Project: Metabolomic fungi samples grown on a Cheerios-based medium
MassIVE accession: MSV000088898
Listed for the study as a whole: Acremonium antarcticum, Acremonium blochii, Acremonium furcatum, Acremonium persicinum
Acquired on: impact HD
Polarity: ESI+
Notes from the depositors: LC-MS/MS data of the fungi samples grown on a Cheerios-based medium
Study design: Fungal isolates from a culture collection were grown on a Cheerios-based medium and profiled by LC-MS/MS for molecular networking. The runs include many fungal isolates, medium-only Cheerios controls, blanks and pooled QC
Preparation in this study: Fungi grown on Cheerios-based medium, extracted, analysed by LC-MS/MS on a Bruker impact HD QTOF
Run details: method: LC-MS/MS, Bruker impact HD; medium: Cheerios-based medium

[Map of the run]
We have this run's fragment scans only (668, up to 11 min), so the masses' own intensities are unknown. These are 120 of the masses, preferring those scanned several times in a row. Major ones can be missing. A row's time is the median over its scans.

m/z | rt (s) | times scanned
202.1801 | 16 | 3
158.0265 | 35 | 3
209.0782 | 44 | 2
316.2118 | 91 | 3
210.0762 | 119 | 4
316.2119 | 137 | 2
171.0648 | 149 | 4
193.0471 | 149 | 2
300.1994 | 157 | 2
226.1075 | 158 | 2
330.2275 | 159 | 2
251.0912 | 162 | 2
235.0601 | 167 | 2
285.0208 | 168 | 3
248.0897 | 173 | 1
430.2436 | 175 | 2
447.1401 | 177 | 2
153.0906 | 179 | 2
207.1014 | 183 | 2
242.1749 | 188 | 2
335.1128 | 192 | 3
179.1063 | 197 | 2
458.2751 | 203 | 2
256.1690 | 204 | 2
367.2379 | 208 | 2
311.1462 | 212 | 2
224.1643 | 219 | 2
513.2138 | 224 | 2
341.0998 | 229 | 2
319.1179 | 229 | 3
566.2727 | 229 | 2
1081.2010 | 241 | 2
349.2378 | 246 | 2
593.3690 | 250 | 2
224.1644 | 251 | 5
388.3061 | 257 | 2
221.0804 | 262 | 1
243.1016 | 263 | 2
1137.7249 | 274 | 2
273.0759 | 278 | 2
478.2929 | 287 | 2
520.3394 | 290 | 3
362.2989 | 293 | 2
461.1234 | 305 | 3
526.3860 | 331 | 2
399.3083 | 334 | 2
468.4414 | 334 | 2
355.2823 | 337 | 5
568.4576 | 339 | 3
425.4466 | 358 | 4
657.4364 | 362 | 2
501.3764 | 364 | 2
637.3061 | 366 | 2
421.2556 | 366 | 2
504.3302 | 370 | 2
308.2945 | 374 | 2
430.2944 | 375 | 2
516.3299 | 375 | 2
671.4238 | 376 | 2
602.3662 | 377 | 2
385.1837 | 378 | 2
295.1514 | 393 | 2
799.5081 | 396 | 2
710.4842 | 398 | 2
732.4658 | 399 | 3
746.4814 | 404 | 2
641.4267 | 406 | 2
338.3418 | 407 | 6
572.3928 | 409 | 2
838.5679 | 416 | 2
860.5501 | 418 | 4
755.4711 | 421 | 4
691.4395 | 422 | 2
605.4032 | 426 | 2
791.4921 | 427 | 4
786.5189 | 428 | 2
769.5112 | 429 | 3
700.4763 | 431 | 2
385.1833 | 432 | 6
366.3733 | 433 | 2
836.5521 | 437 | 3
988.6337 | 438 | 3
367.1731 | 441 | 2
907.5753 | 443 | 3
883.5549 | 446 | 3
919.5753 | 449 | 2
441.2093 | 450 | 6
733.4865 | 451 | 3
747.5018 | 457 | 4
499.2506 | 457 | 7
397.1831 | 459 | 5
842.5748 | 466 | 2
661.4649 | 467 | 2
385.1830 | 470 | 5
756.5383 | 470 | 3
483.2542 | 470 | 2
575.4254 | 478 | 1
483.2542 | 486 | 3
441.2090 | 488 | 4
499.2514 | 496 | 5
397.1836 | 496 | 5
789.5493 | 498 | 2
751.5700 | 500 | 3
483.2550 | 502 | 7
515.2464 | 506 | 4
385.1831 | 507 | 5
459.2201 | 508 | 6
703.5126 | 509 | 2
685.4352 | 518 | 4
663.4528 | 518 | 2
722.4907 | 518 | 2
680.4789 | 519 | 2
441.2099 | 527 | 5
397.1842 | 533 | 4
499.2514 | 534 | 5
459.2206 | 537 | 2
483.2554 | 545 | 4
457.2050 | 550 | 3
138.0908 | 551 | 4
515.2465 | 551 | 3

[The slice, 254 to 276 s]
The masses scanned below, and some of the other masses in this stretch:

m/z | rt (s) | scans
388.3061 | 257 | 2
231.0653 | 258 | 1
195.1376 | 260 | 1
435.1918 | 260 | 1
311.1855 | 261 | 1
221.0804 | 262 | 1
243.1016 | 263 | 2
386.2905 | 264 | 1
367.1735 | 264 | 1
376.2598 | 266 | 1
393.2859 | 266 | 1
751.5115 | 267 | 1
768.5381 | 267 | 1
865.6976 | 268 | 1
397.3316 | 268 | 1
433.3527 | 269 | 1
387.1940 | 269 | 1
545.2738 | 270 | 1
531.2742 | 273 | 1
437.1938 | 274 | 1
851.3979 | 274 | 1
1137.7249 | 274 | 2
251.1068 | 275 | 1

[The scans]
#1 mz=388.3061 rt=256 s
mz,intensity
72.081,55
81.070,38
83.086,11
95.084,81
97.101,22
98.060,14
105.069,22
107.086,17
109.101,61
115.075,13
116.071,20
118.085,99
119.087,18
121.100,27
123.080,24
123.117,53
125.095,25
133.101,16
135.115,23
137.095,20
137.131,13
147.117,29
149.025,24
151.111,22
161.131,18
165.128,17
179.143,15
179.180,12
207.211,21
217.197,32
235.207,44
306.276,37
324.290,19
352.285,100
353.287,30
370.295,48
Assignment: Likely formula C21H41NO5 ([M+H]+, ion C21H42NO5+).

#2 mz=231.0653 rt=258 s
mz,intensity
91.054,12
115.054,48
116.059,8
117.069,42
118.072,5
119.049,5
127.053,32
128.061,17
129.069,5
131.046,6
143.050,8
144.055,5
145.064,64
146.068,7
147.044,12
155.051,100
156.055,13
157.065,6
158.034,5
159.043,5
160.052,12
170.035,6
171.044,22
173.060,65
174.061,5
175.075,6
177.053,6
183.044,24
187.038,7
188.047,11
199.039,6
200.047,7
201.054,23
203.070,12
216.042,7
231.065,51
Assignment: Losses from the precursor: CO to 203.070, CH2O to 201.054, C2H4O2 to 171.044, C3H2O3 to 145.064. Likely formula C13H10O4 ([M+H]+, ion C13H11O4+).

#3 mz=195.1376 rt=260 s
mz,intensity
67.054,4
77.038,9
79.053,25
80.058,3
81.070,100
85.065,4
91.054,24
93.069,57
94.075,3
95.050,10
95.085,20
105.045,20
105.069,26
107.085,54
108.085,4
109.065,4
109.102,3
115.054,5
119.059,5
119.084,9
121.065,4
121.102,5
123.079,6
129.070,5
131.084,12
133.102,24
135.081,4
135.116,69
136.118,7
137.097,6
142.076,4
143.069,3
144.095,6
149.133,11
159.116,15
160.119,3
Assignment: Ion formula C12H19O2+; adduct and structure open.

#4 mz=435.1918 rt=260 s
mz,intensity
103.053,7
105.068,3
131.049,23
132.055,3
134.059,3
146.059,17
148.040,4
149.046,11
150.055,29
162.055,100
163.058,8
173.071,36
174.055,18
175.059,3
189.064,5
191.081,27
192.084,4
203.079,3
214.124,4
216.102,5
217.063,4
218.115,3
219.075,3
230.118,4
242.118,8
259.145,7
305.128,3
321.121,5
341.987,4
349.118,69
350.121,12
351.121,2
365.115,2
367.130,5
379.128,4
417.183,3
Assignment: Ion formula C25H27N2O5+; adduct and structure open.

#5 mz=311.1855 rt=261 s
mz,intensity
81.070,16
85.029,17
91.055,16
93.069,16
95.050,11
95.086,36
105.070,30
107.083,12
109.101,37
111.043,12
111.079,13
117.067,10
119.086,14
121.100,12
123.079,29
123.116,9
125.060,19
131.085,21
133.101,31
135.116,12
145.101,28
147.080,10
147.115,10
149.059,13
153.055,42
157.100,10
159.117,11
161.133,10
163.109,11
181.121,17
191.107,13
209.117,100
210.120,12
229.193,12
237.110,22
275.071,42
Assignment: Best ion formula, uncertain: C17H27O5+.
Chance of each structure for C17H26O5 [M+H]+: Botrydial, CC(=O)OC1CC(C)C(C=O)C2(O)C1C(C)(C)CC2(C)C=O, p=25%; 10-dehydroxy dihydrobotrydialone, CC(=O)OC1CC(C)C2COC(=O)C3(C)CC(C)(C)C1C23O, p=4%; C=C1C(O)CC2C(O)C3(C)CC(OC(C)=O)C(C)(C)C3C12O, p=3%; none of these, p=68%

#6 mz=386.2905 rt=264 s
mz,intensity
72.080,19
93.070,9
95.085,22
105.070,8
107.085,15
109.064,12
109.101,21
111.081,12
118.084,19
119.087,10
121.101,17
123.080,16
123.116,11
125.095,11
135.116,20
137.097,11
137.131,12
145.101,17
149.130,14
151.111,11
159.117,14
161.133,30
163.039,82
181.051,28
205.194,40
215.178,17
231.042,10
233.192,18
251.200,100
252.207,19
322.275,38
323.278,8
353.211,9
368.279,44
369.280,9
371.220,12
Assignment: Likely formula C21H39NO5 ([M+H]+, ion C21H40NO5+).
Chance of each structure for C21H39NO5 [M+H]+: CC(C)C(NC(=O)CCCCCCCCC(=O)CCCCCCO)C(=O)O (in silico), p=14%; none of these, p=86%

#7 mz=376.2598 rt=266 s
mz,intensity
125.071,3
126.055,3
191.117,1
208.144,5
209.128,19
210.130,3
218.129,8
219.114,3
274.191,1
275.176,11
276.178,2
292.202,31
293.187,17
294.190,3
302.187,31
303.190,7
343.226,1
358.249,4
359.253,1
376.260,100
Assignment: Ion formula C21H34N3O3+; adduct and structure open. Class: Benzene and substituted derivatives.

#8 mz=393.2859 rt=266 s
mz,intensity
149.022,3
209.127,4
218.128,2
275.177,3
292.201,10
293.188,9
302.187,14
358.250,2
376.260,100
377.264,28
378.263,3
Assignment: Losses from the precursor: NH3 to 376.260. [M+NH4]+ of C21H33N3O3; best candidate, uncertain: CC(C)(C)C(=O)Nc1cc(NC(=O)C(C)(C)C)cc(NC(=O)C(C)(C)C)c1. Class: Benzene and substituted derivatives.
Chance of each structure for C21H33N3O3 [M+NH4]+: CC(C)(C)C(=O)Nc1cc(NC(=O)C(C)(C)C)cc(NC(=O)C(C)(C)C)c1, p=67%; N-[3,5-bis(2-methylbutanoylamino)phenyl]-2-methylbutanamide, CCC(C)C(=O)Nc1cc(NC(=O)C(C)CC)cc(NC(=O)C(C)CC)c1, p=5%; none of these, p=28%

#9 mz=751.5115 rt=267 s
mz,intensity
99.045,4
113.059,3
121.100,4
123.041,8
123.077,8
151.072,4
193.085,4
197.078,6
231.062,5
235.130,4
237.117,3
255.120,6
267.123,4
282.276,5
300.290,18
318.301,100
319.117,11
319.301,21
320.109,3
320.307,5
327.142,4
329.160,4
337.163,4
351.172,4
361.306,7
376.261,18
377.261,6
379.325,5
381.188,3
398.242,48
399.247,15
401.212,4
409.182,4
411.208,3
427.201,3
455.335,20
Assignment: [2M+H]+ of C21H33N3O3; best candidate, uncertain: CC(C)(C)C(=O)Nc1cc(NC(=O)C(C)(C)C)cc(NC(=O)C(C)(C)C)c1. This ion alone may not settle the call.

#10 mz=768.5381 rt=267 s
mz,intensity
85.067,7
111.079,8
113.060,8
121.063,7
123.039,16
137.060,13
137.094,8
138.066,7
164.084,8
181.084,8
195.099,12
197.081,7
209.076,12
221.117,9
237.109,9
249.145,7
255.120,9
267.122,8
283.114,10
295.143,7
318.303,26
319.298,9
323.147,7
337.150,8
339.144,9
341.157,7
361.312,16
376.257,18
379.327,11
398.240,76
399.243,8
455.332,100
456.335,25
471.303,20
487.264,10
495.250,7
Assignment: Appears at about the same time as scan 9, and the two masses fit one molecule, C21H33N3O3, as [2M+H]+ there and [2M+NH4]+ here. [2M+NH4]+ of C21H33N3O3; best candidate, uncertain: CC(C)(C)C(=O)Nc1cc(NC(=O)C(C)(C)C)cc(NC(=O)C(C)(C)C)c1. Class: Benzene and substituted derivatives. This ion alone may not settle the call.

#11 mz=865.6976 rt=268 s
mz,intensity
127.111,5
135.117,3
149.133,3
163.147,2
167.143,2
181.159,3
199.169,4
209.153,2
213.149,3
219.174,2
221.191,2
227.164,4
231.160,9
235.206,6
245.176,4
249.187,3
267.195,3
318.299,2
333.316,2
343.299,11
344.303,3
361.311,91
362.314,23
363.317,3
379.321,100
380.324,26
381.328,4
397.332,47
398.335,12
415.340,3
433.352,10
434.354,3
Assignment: Best ion formula, uncertain: C48H97O12+. This ion alone may not settle the call.

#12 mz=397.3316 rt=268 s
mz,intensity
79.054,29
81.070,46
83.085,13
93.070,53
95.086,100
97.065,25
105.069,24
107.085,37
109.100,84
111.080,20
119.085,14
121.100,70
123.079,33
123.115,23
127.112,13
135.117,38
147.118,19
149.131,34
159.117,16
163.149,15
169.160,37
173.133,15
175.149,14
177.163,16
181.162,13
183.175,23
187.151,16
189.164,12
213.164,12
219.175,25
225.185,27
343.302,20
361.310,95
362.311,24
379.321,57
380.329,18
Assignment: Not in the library, but it fragments like FA 20:2 offset by +88.0524 = +C4H8O2. So [M+H]+ of C24H44O4. The scaffold is a hypothesis.

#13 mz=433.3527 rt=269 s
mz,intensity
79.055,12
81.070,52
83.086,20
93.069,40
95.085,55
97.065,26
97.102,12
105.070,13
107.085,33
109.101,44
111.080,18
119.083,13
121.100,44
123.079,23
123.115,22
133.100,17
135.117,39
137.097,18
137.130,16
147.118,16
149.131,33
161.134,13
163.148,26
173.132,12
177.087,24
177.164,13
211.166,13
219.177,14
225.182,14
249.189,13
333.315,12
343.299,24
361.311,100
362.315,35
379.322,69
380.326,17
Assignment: Likely formula C24H48O6 ([M+H]+, ion C24H49O6+).
Chance of each structure for C24H48O6 [M+H]+: CCCCCCCC(O)C(O)CCC(O)C(O)CCCCCCCCCCC(=O)O (in silico), p=6%; Tetrasclerol F, CCCCCCCCCC(O)C(O)CCC(O)C(O)CCCCCCCCC(=O)O, p=4%; none of these, p=90%

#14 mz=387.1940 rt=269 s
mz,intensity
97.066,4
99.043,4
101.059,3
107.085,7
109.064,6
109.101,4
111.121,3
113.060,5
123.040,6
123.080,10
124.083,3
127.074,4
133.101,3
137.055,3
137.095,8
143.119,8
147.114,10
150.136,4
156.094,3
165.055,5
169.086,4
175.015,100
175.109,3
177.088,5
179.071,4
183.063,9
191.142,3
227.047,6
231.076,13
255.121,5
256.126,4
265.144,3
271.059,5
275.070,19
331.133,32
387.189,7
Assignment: By mass alone: 107.085 C8H11+. Formula: undetermined. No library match.

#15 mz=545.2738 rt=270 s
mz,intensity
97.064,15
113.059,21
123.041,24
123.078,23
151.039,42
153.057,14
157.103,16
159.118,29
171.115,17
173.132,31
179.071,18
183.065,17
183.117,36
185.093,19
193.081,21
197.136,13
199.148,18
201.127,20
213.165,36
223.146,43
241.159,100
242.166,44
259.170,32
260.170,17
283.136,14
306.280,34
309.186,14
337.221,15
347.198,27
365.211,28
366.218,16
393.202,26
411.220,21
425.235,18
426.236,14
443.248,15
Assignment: Losses from the precursor: C6H12O6 to 365.211. By mass alone: 173.132 C13H17+, 97.064 C6H9O+. Formula: undetermined. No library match.

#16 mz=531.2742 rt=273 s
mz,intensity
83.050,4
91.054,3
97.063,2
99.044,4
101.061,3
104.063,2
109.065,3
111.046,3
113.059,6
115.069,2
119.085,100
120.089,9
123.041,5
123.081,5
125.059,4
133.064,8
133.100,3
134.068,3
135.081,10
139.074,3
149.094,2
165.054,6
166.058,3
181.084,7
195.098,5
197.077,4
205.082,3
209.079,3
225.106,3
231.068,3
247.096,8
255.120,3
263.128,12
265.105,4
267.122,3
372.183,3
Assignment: By mass alone: 119.085 C9H11+, 113.059 C6H9O2+. Formula: undetermined. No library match.

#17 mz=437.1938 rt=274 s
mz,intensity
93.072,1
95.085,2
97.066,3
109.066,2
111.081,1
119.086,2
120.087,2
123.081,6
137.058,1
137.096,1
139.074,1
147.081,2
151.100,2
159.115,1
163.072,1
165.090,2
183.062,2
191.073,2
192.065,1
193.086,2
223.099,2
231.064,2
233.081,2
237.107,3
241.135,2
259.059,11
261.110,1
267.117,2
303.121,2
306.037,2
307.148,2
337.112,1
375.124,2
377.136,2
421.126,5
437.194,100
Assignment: Best ion formula, uncertain: C24H30NaO6+.

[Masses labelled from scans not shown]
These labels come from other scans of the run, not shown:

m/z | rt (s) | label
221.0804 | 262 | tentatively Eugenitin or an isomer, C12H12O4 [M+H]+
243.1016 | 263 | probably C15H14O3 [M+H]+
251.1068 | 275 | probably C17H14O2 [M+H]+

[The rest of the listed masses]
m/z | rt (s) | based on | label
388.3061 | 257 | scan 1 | probably C21H41NO5 [M+H]+
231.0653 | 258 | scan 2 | probably C13H10O4 [M+H]+
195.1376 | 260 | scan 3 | C12H19O2+
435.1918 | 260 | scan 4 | C25H27N2O5+
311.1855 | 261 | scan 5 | tentatively C17H27O5+
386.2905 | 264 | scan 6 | probably C21H39NO5 [M+H]+
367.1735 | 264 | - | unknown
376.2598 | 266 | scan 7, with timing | probably [M+H]+ of the molecule that gives 393.2859 (C21H33N3O3), usually a lab contaminant
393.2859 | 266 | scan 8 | tentatively CC(C)(C)C(=O)Nc1cc(NC(=O)C(C)(C)C)cc(NC(=O)C(C)(C)C)c1, C21H33N3O3 [M+NH4]+, usually a lab contaminant
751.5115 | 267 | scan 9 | tentatively CC(C)(C)C(=O)Nc1cc(NC(=O)C(C)(C)C)cc(NC(=O)C(C)(C)C)c1, C21H33N3O3 [2M+H]+, usually a lab contaminant
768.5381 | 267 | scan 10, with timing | probably [2M+NH4]+ of the molecule that gives 751.5115 (C21H33N3O3), usually a lab contaminant
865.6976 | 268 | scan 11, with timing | probably [2M+H]+ of the molecule that gives 433.3527 (C24H48O6)
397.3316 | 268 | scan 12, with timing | probably [M+H-2H2O]+ of the molecule that gives 433.3527 (C24H48O6)
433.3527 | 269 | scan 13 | probably C24H48O6 [M+H]+
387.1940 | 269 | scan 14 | unknown
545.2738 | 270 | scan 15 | unknown
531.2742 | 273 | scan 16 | unknown
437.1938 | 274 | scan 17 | tentatively C24H30NaO6+
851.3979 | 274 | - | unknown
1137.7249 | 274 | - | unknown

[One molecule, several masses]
- At 266 s, 2 masses probably come from one molecule, tentatively CC(C)(C)C(=O)Nc1cc(NC(=O)C(C)(C)C)cc(NC(=O)C(C)(C)C)c1 (C21H33N3O3), usually a lab contaminant: 393.2859 [M+NH4]+ and 376.2598 [M+H]+.
- At 267 s, 2 masses probably come from one molecule, tentatively CC(C)(C)C(=O)Nc1cc(NC(=O)C(C)(C)C)cc(NC(=O)C(C)(C)C)c1 (C21H33N3O3), usually a lab contaminant: 751.5115 [2M+H]+ and 768.5381 [2M+NH4]+.
- At 269 s, 3 masses probably come from one molecule, C24H48O6: 433.3527 [M+H]+, 397.3316 [M+H-2H2O]+ and 865.6976 [2M+H]+.